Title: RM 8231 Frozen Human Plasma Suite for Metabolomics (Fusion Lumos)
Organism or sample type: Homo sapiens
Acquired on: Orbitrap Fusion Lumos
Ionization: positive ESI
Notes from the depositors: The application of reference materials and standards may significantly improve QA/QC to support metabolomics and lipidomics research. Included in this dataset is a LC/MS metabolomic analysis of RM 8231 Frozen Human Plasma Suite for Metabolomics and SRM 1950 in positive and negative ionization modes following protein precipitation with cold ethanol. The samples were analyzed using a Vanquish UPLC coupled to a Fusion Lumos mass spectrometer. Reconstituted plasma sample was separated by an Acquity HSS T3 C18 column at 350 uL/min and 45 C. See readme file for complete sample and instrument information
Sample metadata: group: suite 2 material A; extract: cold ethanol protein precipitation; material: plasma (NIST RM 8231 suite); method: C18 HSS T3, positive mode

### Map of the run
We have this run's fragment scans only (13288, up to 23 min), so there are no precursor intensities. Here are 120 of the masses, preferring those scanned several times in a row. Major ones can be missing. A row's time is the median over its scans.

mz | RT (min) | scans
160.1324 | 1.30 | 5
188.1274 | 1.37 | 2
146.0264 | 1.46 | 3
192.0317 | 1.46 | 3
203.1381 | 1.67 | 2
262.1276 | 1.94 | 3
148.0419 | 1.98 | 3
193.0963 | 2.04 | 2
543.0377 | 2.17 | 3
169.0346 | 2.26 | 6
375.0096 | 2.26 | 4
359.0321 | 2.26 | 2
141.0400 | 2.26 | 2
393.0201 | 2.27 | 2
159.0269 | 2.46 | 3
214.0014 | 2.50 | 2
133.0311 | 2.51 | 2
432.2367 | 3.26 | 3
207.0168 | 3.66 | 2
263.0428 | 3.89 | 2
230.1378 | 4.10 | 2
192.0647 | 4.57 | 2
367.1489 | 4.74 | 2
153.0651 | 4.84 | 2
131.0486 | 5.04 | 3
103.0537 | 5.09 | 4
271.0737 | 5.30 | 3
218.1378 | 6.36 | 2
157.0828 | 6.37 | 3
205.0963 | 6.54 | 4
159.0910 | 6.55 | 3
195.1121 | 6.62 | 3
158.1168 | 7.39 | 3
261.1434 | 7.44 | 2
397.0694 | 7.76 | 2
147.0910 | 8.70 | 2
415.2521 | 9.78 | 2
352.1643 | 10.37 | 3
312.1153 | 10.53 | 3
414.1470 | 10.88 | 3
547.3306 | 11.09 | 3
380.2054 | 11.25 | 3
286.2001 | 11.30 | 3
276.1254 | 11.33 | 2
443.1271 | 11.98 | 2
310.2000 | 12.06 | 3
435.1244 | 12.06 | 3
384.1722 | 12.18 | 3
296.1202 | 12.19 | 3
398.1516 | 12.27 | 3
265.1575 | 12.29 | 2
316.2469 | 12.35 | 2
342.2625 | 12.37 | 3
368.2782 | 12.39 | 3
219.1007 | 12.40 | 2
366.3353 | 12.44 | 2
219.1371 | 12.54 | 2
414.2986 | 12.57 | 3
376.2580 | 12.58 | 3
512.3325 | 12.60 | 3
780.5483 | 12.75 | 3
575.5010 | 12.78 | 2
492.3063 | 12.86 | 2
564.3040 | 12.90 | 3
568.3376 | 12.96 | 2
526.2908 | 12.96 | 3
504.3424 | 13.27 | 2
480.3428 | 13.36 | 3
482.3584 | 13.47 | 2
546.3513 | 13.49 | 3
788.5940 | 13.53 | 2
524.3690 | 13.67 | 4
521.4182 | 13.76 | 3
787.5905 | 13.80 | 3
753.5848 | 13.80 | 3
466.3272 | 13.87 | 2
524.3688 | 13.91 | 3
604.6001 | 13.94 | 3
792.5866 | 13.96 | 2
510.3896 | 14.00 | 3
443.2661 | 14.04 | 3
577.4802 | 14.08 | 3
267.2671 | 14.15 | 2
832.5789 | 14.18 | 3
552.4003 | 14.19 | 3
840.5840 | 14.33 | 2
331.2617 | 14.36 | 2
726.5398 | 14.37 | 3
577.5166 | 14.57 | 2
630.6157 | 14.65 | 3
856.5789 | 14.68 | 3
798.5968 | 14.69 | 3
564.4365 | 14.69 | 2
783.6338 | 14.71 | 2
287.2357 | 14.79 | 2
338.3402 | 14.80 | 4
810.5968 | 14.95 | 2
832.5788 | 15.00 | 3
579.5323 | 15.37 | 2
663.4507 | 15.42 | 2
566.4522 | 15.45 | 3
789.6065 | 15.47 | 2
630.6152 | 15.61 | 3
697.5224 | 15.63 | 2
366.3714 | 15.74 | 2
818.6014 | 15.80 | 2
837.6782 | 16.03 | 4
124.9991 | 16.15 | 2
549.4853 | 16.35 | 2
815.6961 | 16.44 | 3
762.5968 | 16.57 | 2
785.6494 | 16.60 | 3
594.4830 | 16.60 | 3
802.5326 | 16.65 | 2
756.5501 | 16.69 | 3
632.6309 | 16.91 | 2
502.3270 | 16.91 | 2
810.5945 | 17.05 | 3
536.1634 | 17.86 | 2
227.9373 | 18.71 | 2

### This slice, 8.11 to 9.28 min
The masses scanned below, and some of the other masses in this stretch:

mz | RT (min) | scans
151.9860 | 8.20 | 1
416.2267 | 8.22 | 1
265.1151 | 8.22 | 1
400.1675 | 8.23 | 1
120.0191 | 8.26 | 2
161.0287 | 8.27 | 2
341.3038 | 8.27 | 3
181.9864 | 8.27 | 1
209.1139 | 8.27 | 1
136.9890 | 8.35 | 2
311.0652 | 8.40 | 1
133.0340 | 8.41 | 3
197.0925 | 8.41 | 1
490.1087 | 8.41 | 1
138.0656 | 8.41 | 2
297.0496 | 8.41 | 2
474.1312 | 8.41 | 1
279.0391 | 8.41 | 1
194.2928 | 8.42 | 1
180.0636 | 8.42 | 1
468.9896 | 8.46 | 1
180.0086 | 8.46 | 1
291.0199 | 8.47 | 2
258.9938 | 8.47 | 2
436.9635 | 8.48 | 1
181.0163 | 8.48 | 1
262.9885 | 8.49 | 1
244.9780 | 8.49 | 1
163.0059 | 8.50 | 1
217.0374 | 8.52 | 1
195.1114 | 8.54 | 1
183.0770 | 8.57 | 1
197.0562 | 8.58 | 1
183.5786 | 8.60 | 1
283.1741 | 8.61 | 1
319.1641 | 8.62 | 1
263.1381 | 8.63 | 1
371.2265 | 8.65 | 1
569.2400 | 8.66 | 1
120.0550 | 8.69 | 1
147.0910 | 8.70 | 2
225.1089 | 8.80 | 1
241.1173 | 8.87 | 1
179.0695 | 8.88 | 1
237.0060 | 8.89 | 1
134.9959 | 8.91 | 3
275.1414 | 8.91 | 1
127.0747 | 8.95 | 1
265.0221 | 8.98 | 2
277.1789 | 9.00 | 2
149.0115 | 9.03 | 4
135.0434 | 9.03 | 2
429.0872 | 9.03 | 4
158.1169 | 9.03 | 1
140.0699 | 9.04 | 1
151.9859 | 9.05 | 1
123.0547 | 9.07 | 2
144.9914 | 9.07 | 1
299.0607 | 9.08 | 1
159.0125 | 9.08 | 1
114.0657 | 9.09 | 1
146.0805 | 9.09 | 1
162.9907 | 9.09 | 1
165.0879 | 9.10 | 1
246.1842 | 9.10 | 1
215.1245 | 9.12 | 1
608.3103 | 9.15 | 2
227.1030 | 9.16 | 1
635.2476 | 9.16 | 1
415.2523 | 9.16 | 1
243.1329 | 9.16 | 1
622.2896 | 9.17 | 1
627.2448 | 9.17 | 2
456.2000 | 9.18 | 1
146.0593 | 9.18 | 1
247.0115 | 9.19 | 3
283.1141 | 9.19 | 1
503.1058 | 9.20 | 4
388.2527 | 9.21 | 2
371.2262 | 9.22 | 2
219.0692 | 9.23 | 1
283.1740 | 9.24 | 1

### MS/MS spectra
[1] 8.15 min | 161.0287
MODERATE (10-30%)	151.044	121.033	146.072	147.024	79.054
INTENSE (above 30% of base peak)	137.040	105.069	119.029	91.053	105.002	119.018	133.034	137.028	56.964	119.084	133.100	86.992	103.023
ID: Precursor loses CO to 133.034, C2H2O to 119.018. No formula scored well. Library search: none.

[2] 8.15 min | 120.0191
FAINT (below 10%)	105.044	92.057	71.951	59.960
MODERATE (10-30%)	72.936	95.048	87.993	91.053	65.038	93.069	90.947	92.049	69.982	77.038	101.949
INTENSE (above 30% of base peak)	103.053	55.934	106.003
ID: Precursor loses CH4O to 87.993. Small ions: 65.038 C5H5+. No formula scored well. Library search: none.

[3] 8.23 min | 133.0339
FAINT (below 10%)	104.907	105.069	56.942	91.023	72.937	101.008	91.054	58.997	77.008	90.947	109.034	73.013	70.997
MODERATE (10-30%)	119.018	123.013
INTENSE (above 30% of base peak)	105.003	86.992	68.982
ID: Reads as magnesium adduct ion (MgC3H9O4+).

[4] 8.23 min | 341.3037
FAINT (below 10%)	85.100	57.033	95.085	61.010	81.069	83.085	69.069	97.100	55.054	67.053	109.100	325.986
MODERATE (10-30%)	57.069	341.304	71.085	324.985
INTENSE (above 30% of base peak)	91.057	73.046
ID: Composition C21H41O3+; not identified further. This scan alone may not settle the call. Much of the strong signal is not assigned to this ion.

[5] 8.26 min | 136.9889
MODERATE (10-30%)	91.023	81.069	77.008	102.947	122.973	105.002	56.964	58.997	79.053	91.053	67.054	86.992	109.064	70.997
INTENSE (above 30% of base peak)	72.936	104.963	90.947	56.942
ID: Reads as iron adduct ion (FeC2H9O3+).

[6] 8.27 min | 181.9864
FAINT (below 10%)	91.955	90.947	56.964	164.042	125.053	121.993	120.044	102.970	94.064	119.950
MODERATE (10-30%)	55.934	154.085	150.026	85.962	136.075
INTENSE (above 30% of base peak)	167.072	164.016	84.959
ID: No formula scored well. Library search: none.

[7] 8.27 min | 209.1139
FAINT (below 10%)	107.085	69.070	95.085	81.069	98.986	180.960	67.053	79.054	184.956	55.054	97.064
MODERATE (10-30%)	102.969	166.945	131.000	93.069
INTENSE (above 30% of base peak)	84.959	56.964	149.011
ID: Composition C10H18NaO3+; not identified further. Much of the strong signal is not assigned to this ion.

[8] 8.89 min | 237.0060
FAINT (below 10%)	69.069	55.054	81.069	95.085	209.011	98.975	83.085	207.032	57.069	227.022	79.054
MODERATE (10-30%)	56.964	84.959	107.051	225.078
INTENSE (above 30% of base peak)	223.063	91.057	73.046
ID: Reads as calcium adduct ion (CaC9H9O5+).

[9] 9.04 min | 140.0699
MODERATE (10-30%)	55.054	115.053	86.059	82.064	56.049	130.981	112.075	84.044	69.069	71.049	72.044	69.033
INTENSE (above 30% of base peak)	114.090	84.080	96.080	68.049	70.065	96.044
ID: Composition C7H10NO2+; not identified further.
Peak assignments: 112.075 C6H10NO+ (loss of CO); 96.080 C6H10N+ (loss of CO2); 96.044 C5H6NO+ (loss of C2H4O); 86.059 C4H8NO+ (loss of C3H2O); 84.080 C5H10N+ (loss of C2O2); 84.044 C4H6NO+ (loss of C3H4O); 82.064 C5H8N+ (loss of C2H2O2); 72.044 C3H6NO+ (loss of C4H4O); 71.049 C4H7O+ (loss of C3H3NO); 70.065 C4H8N+ (loss of C3H2O2); 69.069 C5H9+ (loss of C2HNO2); 69.033 C4H5O+ (loss of C3H5NO); 68.049 C4H6N+ (loss of C3H4O2); 56.049 C3H6N+ (loss of C4H4O2); 55.054 C4H7+ (loss of C3H3NO2)

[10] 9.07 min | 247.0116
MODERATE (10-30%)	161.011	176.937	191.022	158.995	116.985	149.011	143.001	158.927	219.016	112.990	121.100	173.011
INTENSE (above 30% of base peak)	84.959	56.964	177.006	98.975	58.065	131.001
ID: Reads as calcium adduct ion (CaC7H11O7+).

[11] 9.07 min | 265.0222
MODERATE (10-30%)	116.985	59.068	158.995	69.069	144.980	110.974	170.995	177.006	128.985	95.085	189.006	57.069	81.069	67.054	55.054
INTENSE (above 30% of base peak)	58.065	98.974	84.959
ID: Precursor loses C6H12O6 to 84.959. Small ions: 58.065 C3H8N+, 57.069 C4H9+, 55.054 C4H7+. No formula scored well. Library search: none.

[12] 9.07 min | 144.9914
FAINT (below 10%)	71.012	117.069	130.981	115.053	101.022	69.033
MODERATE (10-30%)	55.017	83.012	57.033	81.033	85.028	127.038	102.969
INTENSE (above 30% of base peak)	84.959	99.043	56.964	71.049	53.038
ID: Small ions: 83.012 C4H3O2+, 71.012 C3H3O2+. No formula scored well. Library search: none.

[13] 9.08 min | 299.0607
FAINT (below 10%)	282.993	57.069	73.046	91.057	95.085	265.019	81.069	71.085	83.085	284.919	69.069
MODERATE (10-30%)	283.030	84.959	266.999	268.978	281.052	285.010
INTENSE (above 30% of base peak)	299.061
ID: Small ions: 95.085 C7H11+, 83.085 C6H11+, 81.069 C6H9+, 71.085 C5H11+, 69.069 C5H9+, 57.069 C4H9+. No formula scored well. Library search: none.

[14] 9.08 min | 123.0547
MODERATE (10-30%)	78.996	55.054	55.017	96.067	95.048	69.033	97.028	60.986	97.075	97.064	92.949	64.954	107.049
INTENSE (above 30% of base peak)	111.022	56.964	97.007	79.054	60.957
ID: Composition C6H7N2O+; not identified further. This scan alone may not settle the call. Much of the strong signal is not assigned to this ion.

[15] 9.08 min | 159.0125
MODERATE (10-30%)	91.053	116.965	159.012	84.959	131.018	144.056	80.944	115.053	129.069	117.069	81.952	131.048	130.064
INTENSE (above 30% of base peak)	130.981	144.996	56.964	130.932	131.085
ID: Precursor loses CO to 131.018, C2H4 to 130.981, C3H6 to 116.965. No formula scored well. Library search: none.

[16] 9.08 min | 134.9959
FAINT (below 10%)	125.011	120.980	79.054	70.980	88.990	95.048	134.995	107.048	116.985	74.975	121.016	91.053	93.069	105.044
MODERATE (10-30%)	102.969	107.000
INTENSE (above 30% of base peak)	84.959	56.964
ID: Reads as calcium adduct ion (CaC2H7O4+).

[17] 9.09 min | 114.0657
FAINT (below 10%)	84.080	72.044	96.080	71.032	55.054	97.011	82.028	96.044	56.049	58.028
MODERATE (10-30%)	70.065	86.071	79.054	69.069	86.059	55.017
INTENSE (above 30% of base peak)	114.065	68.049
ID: Likely formula C4H7N3O ([M+H]+, ion C4H8N3O+).

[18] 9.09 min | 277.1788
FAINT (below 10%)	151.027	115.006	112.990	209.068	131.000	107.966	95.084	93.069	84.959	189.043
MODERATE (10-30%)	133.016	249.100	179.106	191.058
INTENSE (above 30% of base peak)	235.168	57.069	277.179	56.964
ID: Tentative composition C17H25O3+.
Peak assignments: 277.179 C17H25O3+ precursor; 235.168 C15H23O2+ (loss of C2H2O); 179.106 C11H15O2+ (loss of C6H10O); 95.084 C7H11+; 93.069 C7H9+; 57.069 C4H9+
Structure candidates for C17H24O3 [M+H]+, most likely first: 25% (2,6-ditert-butyl-4-formylphenyl) acetate, CC(=O)Oc1c(C(C)(C)C)cc(C=O)cc1C(C)(C)C; 75% something else

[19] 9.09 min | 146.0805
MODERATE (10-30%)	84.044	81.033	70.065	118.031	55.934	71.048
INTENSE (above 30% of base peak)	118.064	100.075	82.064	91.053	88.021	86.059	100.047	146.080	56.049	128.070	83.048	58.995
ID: Tentative composition C6H12NO3+.
Peak assignments: 146.080 C6H12NO3+ precursor; 128.070 C6H10NO2+ (loss of H2O); 100.075 C5H10NO+ (loss of CH2O2); 86.059 C4H8NO+ (loss of C2H4O2); 84.044 C4H6NO+ (loss of C2H6O2); 83.048 C5H7O+ (loss of CH5NO2); 82.064 C5H8N+ (loss of CH2O2 + H2O); 81.033 C5H5O+; 71.048 C4H7O+ (loss of C2H5NO2); 70.065 C4H8N+ (loss of C2H4O3); 56.049 C3H6N+ (loss of C3H6O3)

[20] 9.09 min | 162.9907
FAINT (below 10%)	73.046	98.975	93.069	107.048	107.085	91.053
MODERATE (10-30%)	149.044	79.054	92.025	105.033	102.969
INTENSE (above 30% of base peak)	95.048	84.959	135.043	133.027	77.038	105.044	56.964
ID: Reads as calcium adduct ion (CaC3H7O5+).

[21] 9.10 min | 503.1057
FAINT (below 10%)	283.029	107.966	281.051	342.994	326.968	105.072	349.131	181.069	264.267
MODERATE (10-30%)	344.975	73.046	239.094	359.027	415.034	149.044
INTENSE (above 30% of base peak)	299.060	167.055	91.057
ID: Likely siloxane background ion.

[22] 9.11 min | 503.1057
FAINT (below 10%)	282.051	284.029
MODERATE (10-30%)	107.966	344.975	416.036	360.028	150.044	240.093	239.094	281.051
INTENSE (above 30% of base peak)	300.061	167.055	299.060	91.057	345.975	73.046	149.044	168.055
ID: Small ions: 168.055 C10H6N3+, 149.044 C5H9O5+. No formula scored well. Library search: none.

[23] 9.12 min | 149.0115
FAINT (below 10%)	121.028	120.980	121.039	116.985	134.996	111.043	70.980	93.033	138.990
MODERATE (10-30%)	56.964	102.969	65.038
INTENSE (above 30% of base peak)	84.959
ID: Reads as calcium adduct ion (CaC3H9O4+). This scan alone may not settle the call.

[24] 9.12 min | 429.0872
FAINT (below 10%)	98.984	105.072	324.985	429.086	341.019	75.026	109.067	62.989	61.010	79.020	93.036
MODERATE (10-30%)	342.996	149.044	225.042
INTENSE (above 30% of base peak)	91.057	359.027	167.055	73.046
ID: Likely siloxane background ion.

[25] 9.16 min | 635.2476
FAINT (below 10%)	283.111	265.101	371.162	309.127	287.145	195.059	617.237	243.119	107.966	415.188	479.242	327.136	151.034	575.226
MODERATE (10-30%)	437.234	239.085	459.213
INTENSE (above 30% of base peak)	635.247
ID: Ion C31H38F3N4O5S+; neutral C31H37F3N4O5S, RDBE 14; structure open.
Peak assignments: 635.247 C31H38F3N4O5S+ precursor; 617.237 C31H36F3N4O4S+ (loss of H2O); 575.226 C29H34F3N4O3S+ (loss of C2H4O2)

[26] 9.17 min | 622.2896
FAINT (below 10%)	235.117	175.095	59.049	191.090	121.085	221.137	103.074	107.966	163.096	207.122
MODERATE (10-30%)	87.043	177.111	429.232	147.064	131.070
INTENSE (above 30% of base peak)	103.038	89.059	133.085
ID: Likely formula C24H44O17 ([M+NH4]+, ion C24H48NO17+). Likely class: Organooxygen compounds.
Peak assignments: 429.232 C21H35NO8+•; 235.117 C10H19O6+; 221.137 C10H21O5+; 191.090 C8H15O5+; 177.111 C8H17O4+; 175.095 C8H15O4+; 147.064 C6H11O4+; 133.085 C6H13O3+; 131.070 C6H11O3+; 121.085 C5H13O3+; 103.074 C5H11O2+; 103.038 C4H7O3+; 89.059 C4H9O2+; 87.043 C4H7O2+; 59.049 C3H7O+
Structure candidates for C24H44O17 [M+NH4]+, most likely first: 14% O=C(COCCOCCOCCOCCOCCOCCOCCOCCO)OC1OC(C(=O)O)C(O)C(O)C1O (in silico); 86% something else

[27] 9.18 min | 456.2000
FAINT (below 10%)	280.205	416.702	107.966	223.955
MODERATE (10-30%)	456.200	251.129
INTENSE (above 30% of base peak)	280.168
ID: Precursor loses C6H8O6 to 280.168. Tentative formulas, best first: C25H30NO7+, score 0.81. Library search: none.

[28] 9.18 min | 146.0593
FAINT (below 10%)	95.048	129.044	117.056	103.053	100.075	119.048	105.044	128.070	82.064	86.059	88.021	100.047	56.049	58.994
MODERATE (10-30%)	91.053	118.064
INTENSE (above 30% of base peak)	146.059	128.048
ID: Composition C9H8NO+; not identified further.
Peak assignments: 146.059 C9H8NO+ precursor; 128.048 C9H6N+ (loss of H2O); 118.064 C8H8N+ (loss of CO); 103.053 C8H7+ (loss of HNCO); 91.053 C7H7+ (loss of C2HNO)

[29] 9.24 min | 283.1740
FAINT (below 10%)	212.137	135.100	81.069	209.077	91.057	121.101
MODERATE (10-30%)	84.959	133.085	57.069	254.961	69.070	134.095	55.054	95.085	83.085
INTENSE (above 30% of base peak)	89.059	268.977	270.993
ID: Tentative composition C12H27O7+. This spectrum alone may not be enough to confirm it.
Peak assignments: 133.085 C6H13O3+; 121.101 C9H13+; 95.085 C7H11+; 89.059 C4H9O2+; 83.085 C6H11+; 81.069 C6H9+; 69.070 C5H9+; 57.069 C4H9+; 55.054 C4H7+
Structure candidates for C12H26O7 [M+H]+, most likely first: 42% Hexaethylene glycol, OCCOCCOCCOCCOCCOCCO; 58% something else

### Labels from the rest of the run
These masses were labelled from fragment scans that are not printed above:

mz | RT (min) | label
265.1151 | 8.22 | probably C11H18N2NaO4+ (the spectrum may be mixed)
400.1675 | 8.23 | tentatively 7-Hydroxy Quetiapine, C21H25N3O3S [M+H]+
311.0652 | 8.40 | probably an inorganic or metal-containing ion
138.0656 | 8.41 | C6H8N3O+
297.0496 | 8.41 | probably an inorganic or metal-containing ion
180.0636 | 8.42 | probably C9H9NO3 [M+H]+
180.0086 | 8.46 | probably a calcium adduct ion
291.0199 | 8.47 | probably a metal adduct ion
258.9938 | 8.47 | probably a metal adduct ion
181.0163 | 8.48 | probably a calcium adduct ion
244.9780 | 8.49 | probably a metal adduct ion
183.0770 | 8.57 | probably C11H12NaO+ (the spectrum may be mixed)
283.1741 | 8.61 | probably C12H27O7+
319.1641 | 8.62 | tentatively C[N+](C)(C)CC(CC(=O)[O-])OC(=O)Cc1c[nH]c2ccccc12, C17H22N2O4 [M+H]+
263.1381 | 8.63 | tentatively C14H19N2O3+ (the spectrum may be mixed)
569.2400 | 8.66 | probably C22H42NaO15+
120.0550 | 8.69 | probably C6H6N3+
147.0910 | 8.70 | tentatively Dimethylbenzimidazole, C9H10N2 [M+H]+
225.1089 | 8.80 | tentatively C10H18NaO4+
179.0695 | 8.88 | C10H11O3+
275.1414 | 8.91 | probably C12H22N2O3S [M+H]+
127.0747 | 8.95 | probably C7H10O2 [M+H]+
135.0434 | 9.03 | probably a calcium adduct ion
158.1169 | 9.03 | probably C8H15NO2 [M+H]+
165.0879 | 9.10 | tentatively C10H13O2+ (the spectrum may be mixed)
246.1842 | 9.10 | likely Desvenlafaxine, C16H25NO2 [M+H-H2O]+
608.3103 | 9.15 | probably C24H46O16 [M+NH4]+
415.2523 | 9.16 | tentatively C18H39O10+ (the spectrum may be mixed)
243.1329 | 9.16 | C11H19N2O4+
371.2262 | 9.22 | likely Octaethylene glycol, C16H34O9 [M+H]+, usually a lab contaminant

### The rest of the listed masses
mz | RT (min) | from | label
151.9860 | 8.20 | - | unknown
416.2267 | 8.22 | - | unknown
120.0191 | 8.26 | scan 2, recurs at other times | unknown (perhaps background, or a peak's tail)
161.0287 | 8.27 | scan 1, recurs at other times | unknown (perhaps background, or a peak's tail)
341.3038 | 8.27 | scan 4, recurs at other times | probably C21H41O3+ (the spectrum may be mixed) (perhaps background, or a peak's tail)
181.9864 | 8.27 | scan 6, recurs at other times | unknown (perhaps background, or a peak's tail)
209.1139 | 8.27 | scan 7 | probably C10H18NaO3+ (the spectrum may be mixed)
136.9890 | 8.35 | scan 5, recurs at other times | probably an iron adduct ion (perhaps background, or a peak's tail)
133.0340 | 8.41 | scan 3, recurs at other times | probably a magnesium adduct ion (perhaps background, or a peak's tail)
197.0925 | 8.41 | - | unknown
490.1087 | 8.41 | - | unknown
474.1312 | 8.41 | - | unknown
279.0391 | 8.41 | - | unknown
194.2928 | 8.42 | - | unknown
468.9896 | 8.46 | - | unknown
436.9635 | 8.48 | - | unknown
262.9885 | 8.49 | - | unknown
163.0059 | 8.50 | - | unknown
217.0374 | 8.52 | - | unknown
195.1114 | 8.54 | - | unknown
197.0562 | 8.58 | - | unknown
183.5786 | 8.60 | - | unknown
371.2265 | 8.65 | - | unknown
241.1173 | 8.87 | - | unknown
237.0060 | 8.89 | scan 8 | probably a calcium adduct ion
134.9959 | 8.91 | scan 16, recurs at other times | probably a calcium adduct ion (perhaps background, or a peak's tail)
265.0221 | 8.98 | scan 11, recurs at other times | unknown (perhaps background, or a peak's tail)
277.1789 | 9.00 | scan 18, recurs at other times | tentatively C17H25O3+ (perhaps background, or a peak's tail)
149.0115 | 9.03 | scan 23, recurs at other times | probably a calcium adduct ion (perhaps background, or a peak's tail)
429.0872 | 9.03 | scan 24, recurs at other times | probably a siloxane background ion (perhaps background, or a peak's tail)
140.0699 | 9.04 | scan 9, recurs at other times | C7H10NO2+ (perhaps background, or a peak's tail)
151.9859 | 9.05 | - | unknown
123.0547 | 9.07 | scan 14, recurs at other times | probably C6H7N2O+ (the spectrum may be mixed) (perhaps background, or a peak's tail)
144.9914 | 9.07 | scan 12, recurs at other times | unknown (perhaps background, or a peak's tail)
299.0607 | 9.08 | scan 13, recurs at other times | unknown (perhaps background, or a peak's tail)
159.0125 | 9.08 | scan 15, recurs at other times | unknown (perhaps background, or a peak's tail)
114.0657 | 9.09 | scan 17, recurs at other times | probably C4H7N3O [M+H]+ (perhaps background, or a peak's tail)
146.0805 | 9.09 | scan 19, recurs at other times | tentatively C6H12NO3+ (perhaps background, or a peak's tail)
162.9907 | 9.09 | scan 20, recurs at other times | probably a calcium adduct ion (perhaps background, or a peak's tail)
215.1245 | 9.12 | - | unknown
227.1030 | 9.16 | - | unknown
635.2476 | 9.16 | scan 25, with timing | C31H38F3N4O5S+, though it may just be [M+2Na-H]+ of the molecule that gives 608.3103 (C24H46O16)
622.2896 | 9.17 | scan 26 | probably C24H44O17 [M+NH4]+
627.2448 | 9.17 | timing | probably [M+Na]+ of the molecule that gives 622.2896 (C24H44O17)
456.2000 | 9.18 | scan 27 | unknown
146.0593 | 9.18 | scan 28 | C9H8NO+
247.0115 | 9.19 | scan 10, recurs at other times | probably a calcium adduct ion (perhaps background, or a peak's tail)
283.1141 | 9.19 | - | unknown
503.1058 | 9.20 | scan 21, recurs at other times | probably a siloxane background ion (perhaps background, or a peak's tail)
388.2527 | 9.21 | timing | probably [M+NH4]+ of the molecule that gives 371.2262 (likely Octaethylene glycol), usually a lab contaminant
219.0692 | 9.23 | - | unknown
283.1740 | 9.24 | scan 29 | tentatively C12H27O7+

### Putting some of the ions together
- At 9.17 min, 2 masses probably come from one molecule, C24H44O17: 622.2896 [M+NH4]+ and 627.2448 [M+Na]+.
- At 9.22 min, 2 masses probably come from one molecule, likely Octaethylene glycol (C16H34O9), usually a lab contaminant: 371.2262 [M+H]+ and 388.2527 [M+NH4]+.